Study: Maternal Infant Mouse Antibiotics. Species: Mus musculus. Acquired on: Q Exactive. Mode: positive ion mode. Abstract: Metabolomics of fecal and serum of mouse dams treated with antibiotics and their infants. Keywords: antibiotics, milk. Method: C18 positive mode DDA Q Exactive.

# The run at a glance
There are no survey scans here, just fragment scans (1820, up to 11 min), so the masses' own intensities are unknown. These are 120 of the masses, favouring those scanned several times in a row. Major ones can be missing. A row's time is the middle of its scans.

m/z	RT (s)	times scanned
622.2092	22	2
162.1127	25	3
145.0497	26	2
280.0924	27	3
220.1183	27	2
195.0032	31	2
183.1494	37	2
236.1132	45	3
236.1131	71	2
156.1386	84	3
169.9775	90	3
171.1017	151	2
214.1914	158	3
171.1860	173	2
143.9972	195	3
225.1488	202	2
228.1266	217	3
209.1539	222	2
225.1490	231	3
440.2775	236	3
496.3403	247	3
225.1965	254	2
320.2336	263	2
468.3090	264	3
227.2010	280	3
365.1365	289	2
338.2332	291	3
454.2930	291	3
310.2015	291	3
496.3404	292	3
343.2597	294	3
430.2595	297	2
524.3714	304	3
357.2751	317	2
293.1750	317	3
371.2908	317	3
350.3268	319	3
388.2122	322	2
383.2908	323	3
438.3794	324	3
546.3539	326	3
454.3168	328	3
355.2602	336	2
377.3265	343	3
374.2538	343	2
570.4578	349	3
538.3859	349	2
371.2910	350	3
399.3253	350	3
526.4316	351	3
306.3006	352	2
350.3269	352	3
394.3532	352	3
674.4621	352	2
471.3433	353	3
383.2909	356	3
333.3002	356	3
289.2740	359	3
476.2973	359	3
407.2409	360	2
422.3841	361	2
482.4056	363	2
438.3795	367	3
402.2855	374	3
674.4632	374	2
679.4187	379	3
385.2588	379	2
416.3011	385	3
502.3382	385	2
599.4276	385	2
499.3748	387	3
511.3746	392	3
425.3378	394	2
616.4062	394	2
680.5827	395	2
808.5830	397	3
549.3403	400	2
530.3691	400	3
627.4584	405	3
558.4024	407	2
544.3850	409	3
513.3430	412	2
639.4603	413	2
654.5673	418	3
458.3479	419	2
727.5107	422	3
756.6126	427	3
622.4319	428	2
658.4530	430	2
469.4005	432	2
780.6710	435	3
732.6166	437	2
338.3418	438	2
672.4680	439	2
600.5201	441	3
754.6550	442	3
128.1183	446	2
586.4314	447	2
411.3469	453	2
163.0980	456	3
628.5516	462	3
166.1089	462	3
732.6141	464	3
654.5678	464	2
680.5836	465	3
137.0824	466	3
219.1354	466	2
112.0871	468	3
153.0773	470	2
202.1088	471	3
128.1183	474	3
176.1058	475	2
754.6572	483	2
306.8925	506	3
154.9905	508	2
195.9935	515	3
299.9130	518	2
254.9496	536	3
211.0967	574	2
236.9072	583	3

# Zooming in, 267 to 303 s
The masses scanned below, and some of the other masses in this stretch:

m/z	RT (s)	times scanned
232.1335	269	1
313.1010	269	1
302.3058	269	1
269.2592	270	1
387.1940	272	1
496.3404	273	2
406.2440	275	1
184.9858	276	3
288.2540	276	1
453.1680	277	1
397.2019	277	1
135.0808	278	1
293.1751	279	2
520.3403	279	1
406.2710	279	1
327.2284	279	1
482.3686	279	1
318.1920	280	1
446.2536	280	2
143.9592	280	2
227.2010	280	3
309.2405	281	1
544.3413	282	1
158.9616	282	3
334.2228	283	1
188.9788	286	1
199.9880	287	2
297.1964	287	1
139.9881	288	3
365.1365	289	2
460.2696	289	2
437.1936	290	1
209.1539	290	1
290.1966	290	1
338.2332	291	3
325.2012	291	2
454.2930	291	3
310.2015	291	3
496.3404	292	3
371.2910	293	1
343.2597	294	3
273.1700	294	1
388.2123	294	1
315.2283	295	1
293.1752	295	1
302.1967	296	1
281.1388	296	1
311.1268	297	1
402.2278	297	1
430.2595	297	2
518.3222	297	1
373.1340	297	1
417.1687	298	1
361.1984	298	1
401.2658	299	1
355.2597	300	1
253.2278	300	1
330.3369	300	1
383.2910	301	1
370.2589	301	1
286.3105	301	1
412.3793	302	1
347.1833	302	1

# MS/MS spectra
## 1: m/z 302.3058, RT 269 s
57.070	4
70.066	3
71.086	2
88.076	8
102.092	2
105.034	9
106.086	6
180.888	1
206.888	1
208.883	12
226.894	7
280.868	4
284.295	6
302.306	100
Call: The ion is C18H40NO2+.

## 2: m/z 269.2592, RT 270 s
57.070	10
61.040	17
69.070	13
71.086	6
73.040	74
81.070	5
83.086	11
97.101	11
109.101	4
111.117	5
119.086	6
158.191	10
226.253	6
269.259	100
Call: Likely formula C16H32N2O ([M+H]+, ion C16H33N2O+). Confidence 0.79.
Annotated peaks:
  269.259 C16H33N2O+ precursor
  226.253 C15H32N+
  158.191 C10H24N+
  119.086 C9H11+
  111.117 C8H15+
  109.101 C8H13+
  97.101 C7H13+
  83.086 C6H11+
  81.070 C6H9+
  73.040 C2H5N2O+
  71.086 C5H11+
  69.070 C5H9+
  57.070 C4H9+

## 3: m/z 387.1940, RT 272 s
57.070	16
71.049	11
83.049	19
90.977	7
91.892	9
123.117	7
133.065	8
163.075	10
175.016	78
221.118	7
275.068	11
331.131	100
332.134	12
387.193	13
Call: Tentative composition C21H27N2O5+.

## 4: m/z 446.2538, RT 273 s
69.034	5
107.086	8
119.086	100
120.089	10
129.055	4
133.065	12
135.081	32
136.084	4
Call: Likely formula C25H32O6 ([M+NH4]+, ion C25H36NO6+). Confidence 0.89.
Possible structures for C25H32O6 [M+NH4]+ (probability):
  Cc1ccc(C2OC(C(O)CO)C3OC(c4ccc(C)c(C)c4)OC(C)C3O2)cc1C (13%)
  Cc1ccc(C2OC3COC(c4ccc(C(C)C)cc4)OC3C(C(O)CO)O2)cc1C (9%)
  Cc1ccc(C2OCC3OC(c4ccc(C(C)C)cc4)OC(C(O)CO)C3O2)cc1C (5%)
  other (73%)
Annotated peaks:
  135.081 C9H11O+
  133.065 C9H9O+
  119.086 C9H11+
  107.086 C8H11+
  69.034 C4H5O+

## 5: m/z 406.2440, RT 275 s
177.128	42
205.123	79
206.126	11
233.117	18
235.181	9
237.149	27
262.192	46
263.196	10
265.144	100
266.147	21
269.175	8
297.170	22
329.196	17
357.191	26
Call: Likely formula C19H32O8 ([M+NH4]+, ion C19H36NO8+).

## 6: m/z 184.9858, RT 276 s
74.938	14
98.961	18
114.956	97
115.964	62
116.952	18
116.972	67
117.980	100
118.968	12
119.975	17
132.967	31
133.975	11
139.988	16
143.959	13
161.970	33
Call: Reads as inorganic or metal-containing ion. Confidence 0.80.

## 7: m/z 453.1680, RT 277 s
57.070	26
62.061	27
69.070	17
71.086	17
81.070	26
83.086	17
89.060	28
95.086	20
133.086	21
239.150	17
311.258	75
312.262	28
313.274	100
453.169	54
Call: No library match. No formula scored well. By mass alone: 133.086 C6H13O3+, 95.086 C7H11+, 89.060 C4H9O2+, 83.086 C6H11+, 81.070 C6H9+, 71.086 C5H11+, 69.070 C5H9+, 62.061 C2H8NO+, 57.070 C4H9+. Possible markers: 133.086 (polyethylene glycol unit), 89.060 (polyethylene glycol unit).

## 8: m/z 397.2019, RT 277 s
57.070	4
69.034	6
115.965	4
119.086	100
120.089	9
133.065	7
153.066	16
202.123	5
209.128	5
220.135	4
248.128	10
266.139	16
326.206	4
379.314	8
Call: Tentative composition C24H29O5+. Another ion of the same compound would help confirm this. Confidence 0.69.
Annotated peaks:
  133.065 C9H9O+
  119.086 C9H11+
  69.034 C4H5O+

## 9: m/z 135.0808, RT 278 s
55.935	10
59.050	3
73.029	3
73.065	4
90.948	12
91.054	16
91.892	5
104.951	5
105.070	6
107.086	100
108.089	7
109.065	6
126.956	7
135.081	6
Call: Likely formula C9H10O ([M+H]+, ion C9H11O+). Confidence 0.85.
Possible structures for C9H10O [M+H]+ (probability):
  3,4-Dimethylbenzaldehyde, Cc1ccc(C=O)cc1C (15%)
  2,4-Dimethylbenzaldehyde, Cc1ccc(C=O)c(C)c1 (7%)
  3,5-Dimethylbenzaldehyde, Cc1cc(C)cc(C=O)c1 (4%)
  other (74%)
Annotated peaks:
  135.081 C9H11O+ precursor
  109.065 C7H9O+
  107.086 C8H11+
  105.070 C8H9+
  91.054 C7H7+

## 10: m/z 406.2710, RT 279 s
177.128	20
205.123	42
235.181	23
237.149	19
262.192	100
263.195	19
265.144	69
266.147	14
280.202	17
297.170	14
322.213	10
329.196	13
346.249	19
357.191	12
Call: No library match. Candidate ion formulas, none certain: C22H36N3O4+ 0.15. Neutral losses: C2H4O2 to 346.249.

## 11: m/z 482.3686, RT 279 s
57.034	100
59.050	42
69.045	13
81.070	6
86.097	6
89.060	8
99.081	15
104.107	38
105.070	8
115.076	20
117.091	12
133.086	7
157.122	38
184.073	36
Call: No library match. Candidate ion formulas, none certain: C24H52NO8+ 0.68. Under C24H52NO8+: fragment formulas: 157.122 C9H17O2+, 133.086 C6H13O3+, 117.091 C6H13O2+, 115.076 C6H11O2+, 105.070 C8H9+, 99.081 C6H11O+, 89.060 C4H9O2+, 81.070 C6H9+, 59.050 C3H7O+, 57.034 C3H5O+.

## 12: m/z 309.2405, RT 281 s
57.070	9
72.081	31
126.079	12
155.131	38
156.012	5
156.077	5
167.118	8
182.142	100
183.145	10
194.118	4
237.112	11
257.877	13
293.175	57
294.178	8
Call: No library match. No formula scored well. By mass alone: 72.081 C4H10N+, 57.070 C4H9+.

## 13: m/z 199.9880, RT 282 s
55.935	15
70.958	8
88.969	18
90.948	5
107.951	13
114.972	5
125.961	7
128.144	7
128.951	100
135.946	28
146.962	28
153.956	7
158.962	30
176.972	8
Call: Reads as inorganic or metal-containing ion. Confidence 0.80.

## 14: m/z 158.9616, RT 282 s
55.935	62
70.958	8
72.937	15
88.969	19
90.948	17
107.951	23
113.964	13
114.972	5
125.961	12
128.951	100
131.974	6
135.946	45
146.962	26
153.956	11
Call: Reads as salt cluster ion. Confidence 0.80.

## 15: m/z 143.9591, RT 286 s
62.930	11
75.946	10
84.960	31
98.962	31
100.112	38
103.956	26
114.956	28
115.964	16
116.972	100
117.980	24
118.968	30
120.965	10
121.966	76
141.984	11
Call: Reads as inorganic or metal-containing ion. Confidence 0.80.

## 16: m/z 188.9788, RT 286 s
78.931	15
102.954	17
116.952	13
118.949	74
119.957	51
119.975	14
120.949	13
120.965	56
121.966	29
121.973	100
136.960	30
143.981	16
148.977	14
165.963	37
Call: Reads as inorganic or metal-containing ion. Confidence 0.80.

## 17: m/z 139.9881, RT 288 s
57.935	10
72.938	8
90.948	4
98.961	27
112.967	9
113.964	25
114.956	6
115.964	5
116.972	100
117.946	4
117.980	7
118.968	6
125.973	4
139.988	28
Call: Reads as inorganic or metal-containing ion. Confidence 0.80.

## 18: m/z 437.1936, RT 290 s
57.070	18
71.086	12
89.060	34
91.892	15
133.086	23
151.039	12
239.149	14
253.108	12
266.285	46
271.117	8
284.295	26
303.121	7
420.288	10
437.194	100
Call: Tentative composition C24H30NaO6+. This scan alone may not settle the call. Confidence 0.69.
Possible structures for C24H30O6 [M+Na]+ (probability):
  Eplerenone, COC(=O)C1CC2=CC(=O)CCC2(C)C23OC2CC2(C)C(CCC24CCC(=O)O4)C13 (21%)
  other (79%)
Annotated peaks:
  437.194 C24H30NaO6+ precursor
  303.121 C15H20NaO5+
  271.117 C13H19O6+
  253.108 C13H17O5+
  239.149 C10H23O6+
  151.039 C8H7O3+
  71.086 C5H11+
  57.070 C4H9+

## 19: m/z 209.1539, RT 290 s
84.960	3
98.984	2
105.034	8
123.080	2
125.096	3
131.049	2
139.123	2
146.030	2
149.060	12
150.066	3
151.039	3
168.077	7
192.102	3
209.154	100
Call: Tentative composition C13H21O2+. Another ion of the same compound would help confirm this.

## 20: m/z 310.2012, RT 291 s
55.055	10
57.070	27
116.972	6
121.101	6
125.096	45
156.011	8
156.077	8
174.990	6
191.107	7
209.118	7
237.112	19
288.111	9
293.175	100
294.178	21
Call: Tentative composition C17H28NO4+. Another ion of the same compound would help confirm this. Confidence 0.81.
Annotated peaks:
  293.175 C17H25O4+
  237.112 C13H17O4+
  209.118 C12H17O3+
  191.107 C12H15O2+
  125.096 C8H13O+
  121.101 C9H13+
  57.070 C4H9+
  55.055 C4H7+

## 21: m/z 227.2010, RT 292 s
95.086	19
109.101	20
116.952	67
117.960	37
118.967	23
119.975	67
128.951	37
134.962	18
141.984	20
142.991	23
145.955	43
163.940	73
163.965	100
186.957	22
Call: Likely formula C14H26O2 ([M+H]+, ion C14H27O2+). Much of the strong signal is not assigned to this ion.

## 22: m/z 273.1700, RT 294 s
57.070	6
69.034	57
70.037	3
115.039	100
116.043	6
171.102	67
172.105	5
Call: Tentatively dibutyl oxolane-2,5-dicarboxylate, CCCCOC(=O)C1CCC(C(=O)OCCCC)O1 (C14H24O5, [M+H]+). Confidence 0.55.
Possible structures for C14H24O5 [M+H]+ (probability):
  dibutyl oxolane-2,5-dicarboxylate, CCCCOC(=O)C1CCC(C(=O)OCCCC)O1 (55%)
  bis(2-methylpropyl) oxolane-2,5-dicarboxylate, CC(C)COC(=O)C1CCC(C(=O)OCC(C)C)O1 (6%)
  other (39%)
Annotated peaks:
  171.102 C9H15O3+
  115.039 C5H7O3+
  69.034 C4H5O+
  57.070 C4H9+

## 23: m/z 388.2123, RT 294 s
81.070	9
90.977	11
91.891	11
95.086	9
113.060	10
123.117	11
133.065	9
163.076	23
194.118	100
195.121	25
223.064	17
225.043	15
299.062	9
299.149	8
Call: Tentative composition C22H30NO5+. The call may need more than this one scan. Confidence 0.53.
Annotated peaks:
  194.118 C11H16NO2+
  163.076 C10H11O2+
  133.065 C9H9O+
  123.117 C9H15+
  113.060 C6H9O2+
  95.086 C7H11+
  81.070 C6H9+

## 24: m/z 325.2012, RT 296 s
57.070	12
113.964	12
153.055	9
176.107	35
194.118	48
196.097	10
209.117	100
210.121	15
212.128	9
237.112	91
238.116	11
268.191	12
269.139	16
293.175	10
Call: Likely formula C18H28O5 ([M+H]+, ion C18H29O5+). This scan alone may not settle the call. Confidence 0.77.
Annotated peaks:
  293.175 C17H25O4+
  269.139 C14H21O5+
  237.112 C13H17O4+
  209.117 C12H17O3+
  153.055 C8H9O3+
  57.070 C4H9+

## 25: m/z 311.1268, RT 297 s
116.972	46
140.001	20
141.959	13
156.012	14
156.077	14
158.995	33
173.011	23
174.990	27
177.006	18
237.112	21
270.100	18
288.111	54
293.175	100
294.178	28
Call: Appears at about the same time as scan 22, and the two masses fit one molecule, C14H24O5, as [M+H]+ there and [M+K]+ here. Without that clue: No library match. No formula scored well. By mass alone: 156.077 C6H10N3O2+.

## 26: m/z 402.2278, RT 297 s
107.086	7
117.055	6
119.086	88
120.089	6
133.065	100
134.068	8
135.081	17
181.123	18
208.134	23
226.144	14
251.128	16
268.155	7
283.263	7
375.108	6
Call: Tentative composition C23H32NO5+. Confidence 0.59.
Annotated peaks:
  268.155 C14H22NO4+
  251.128 C14H19O4+
  226.144 C12H20NO3+
  208.134 C12H18NO2+
  181.123 C11H17O2+
  135.081 C9H11O+
  133.065 C9H9O+
  119.086 C9H11+
  117.055 C5H9O3+
  107.086 C8H11+

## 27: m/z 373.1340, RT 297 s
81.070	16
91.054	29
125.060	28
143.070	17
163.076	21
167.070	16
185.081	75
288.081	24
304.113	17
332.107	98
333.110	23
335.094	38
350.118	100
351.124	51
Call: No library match. No formula scored well. By mass alone: 143.070 C7H11O3+, 125.060 C7H9O2+, 91.054 C7H7+, 81.070 C6H9+. Possible markers: 91.054 (benzyl or tropylium).

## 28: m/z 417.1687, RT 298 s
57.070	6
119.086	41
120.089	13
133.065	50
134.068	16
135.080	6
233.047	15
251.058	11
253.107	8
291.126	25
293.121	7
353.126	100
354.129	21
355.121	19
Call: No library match. No formula scored well. By mass alone: 135.080 C9H11O+, 119.086 C9H11+, 57.070 C4H9+.

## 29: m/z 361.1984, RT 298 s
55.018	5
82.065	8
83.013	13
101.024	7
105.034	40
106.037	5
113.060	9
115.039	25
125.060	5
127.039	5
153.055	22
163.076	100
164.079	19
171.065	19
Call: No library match. Candidate ion formulas, none certain: C16H29N2O7+ 0.09. By mass alone: 171.065 C8H11O4+, 153.055 C8H9O3+, 125.060 C7H9O2+, 115.039 C5H7O3+, 113.060 C6H9O2+, 101.024 C4H5O3+, 83.013 C4H3O2+, 82.065 C5H8N+.

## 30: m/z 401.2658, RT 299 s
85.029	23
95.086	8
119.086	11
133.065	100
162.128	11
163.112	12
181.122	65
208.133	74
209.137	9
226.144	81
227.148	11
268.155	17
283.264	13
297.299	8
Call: Tentative composition C23H38NaO4+. The call may need more than this one scan. Confidence 0.58.
Possible structures for C23H38O4 [M+Na]+ (probability):
  Persenone A, CCCCCC=CCC=CCCCCCC=CC(=O)CC(O)COC(C)=O (6%)
  CCC=CC=CC=CCCCCCCCCC1(C)CC(C)(CC(=O)O)OO1 (5%)
  other (89%)
Annotated peaks:
  283.264 C18H35O2+
  181.122 C11H17O2+
  163.112 C11H15O+
  133.065 C9H9O+
  119.086 C9H11+
  95.086 C7H11+
  85.029 C4H5O2+

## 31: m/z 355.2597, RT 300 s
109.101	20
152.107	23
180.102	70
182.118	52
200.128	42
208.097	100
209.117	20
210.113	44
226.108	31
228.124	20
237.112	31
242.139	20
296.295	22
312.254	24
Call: Tentative composition C19H35N2O4+. Another ion of the same compound would help confirm this. Confidence 0.88.
Annotated peaks:
  312.254 C18H34NO3+
  242.139 C12H20NO4+
  228.124 C11H18NO4+
  226.108 C11H16NO4+
  210.113 C11H16NO3+
  209.117 C12H17O3+
  200.128 C10H18NO3+
  182.118 C10H16NO2+
  180.102 C10H14NO2+
  152.107 C9H14NO+
  109.101 C8H13+

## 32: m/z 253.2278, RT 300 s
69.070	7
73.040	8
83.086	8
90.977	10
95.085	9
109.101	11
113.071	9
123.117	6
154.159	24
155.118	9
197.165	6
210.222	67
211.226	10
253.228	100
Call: Tentative composition C15H29N2O+. Confidence 0.68.
Annotated peaks:
  253.228 C15H29N2O+ precursor
  210.222 C14H28N+
  197.165 C11H21N2O+
  155.118 C8H15N2O+
  154.159 C10H20N+
  123.117 C9H15+
  113.071 C5H9N2O+
  109.101 C8H13+
  95.085 C7H11+
  83.086 C6H11+
  73.040 C2H5N2O+
  69.070 C5H9+

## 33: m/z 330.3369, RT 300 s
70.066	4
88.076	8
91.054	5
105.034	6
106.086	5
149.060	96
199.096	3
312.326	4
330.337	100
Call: Likely formula C20H40O2 ([M+NH4]+, ion C20H44NO2+).

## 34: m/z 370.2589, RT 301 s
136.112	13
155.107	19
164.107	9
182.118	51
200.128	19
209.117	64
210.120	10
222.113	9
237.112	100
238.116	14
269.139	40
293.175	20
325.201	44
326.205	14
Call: Tentative composition C20H36NO5+. Confidence 0.76.
Annotated peaks:
  325.201 C18H29O5+
  293.175 C17H25O4+
  269.139 C14H21O5+
  209.117 C12H17O3+
  200.128 C10H18NO3+
  182.118 C10H16NO2+
  164.107 C10H14NO+
  155.107 C9H15O2+

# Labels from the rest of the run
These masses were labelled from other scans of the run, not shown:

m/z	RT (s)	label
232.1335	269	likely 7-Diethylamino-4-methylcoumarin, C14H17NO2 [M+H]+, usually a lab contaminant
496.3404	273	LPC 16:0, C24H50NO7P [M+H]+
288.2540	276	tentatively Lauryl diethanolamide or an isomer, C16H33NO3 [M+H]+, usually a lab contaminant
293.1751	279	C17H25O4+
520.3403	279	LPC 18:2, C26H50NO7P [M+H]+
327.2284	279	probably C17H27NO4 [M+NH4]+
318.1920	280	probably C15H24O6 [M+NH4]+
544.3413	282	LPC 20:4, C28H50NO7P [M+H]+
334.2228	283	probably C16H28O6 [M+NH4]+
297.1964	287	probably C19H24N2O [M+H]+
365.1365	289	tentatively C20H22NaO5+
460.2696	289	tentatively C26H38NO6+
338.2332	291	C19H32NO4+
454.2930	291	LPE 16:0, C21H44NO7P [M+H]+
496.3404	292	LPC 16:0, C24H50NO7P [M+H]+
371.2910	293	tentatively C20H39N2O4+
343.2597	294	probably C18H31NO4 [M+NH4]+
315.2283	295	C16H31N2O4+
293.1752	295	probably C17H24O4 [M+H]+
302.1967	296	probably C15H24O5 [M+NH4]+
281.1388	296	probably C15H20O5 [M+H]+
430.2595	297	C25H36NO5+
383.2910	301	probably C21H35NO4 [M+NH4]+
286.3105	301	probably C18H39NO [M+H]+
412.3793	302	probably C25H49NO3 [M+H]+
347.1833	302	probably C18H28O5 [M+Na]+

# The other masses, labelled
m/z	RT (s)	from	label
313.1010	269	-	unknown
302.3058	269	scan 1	probably C18H40NO2+
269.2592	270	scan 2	probably C16H32N2O [M+H]+
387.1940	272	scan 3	tentatively C21H27N2O5+
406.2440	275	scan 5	probably C19H32O8 [M+NH4]+
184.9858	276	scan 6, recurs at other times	probably an inorganic or metal-containing ion (perhaps background, or a peak's tail)
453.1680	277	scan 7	unknown
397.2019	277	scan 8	tentatively C24H29O5+
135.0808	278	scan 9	probably C9H10O [M+H]+
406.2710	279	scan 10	unknown
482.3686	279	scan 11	unknown
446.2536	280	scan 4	probably C25H32O6 [M+NH4]+
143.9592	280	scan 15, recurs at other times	probably an inorganic or metal-containing ion (perhaps background, or a peak's tail)
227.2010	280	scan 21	probably C14H26O2 [M+H]+ (the spectrum may be mixed)
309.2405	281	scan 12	unknown
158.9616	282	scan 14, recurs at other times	probably a salt cluster ion (perhaps background, or a peak's tail)
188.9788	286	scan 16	probably an inorganic or metal-containing ion
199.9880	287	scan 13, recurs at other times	probably an inorganic or metal-containing ion (perhaps background, or a peak's tail)
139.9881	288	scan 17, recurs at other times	probably an inorganic or metal-containing ion (perhaps background, or a peak's tail)
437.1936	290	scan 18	tentatively C24H30NaO6+
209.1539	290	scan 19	tentatively C13H21O2+
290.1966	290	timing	probably [M+NH4]+ of the molecule that gives 273.1700 (tentatively dibutyl oxolane-2,5-dicarboxylate)
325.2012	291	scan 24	probably C18H28O5 [M+H]+
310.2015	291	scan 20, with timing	probably [M+NH4]+ of the molecule that gives 293.1752 (C17H24O4)
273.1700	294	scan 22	tentatively dibutyl oxolane-2,5-dicarboxylate, C14H24O5 [M+H]+
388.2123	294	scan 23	tentatively C22H30NO5+
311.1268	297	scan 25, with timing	probably [M+K]+ of the molecule that gives 273.1700 (tentatively dibutyl oxolane-2,5-dicarboxylate)
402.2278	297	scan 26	tentatively C23H32NO5+
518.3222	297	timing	probably [M+Na]+ of the molecule that gives 496.3404 (LPC 16:0)
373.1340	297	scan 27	unknown
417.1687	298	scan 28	unknown
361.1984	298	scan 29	unknown
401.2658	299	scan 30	tentatively C23H38NaO4+
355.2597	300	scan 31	tentatively C19H35N2O4+
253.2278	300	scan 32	tentatively C15H29N2O+
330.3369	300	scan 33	probably C20H40O2 [M+NH4]+
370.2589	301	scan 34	tentatively C20H36NO5+

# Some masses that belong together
- At 292 s, 2 masses probably come from one molecule, LPC 16:0 (C24H50NO7P): 496.3404 [M+H]+ and 518.3222 [M+Na]+.
- At 294 s, 3 masses probably come from one molecule, tentatively dibutyl oxolane-2,5-dicarboxylate (C14H24O5): 273.1700 [M+H]+, 290.1966 [M+NH4]+ and 311.1268 [M+K]+.
- At 295 s, 2 masses probably come from one molecule, C17H24O4: 293.1752 [M+H]+ and 310.2015 [M+NH4]+.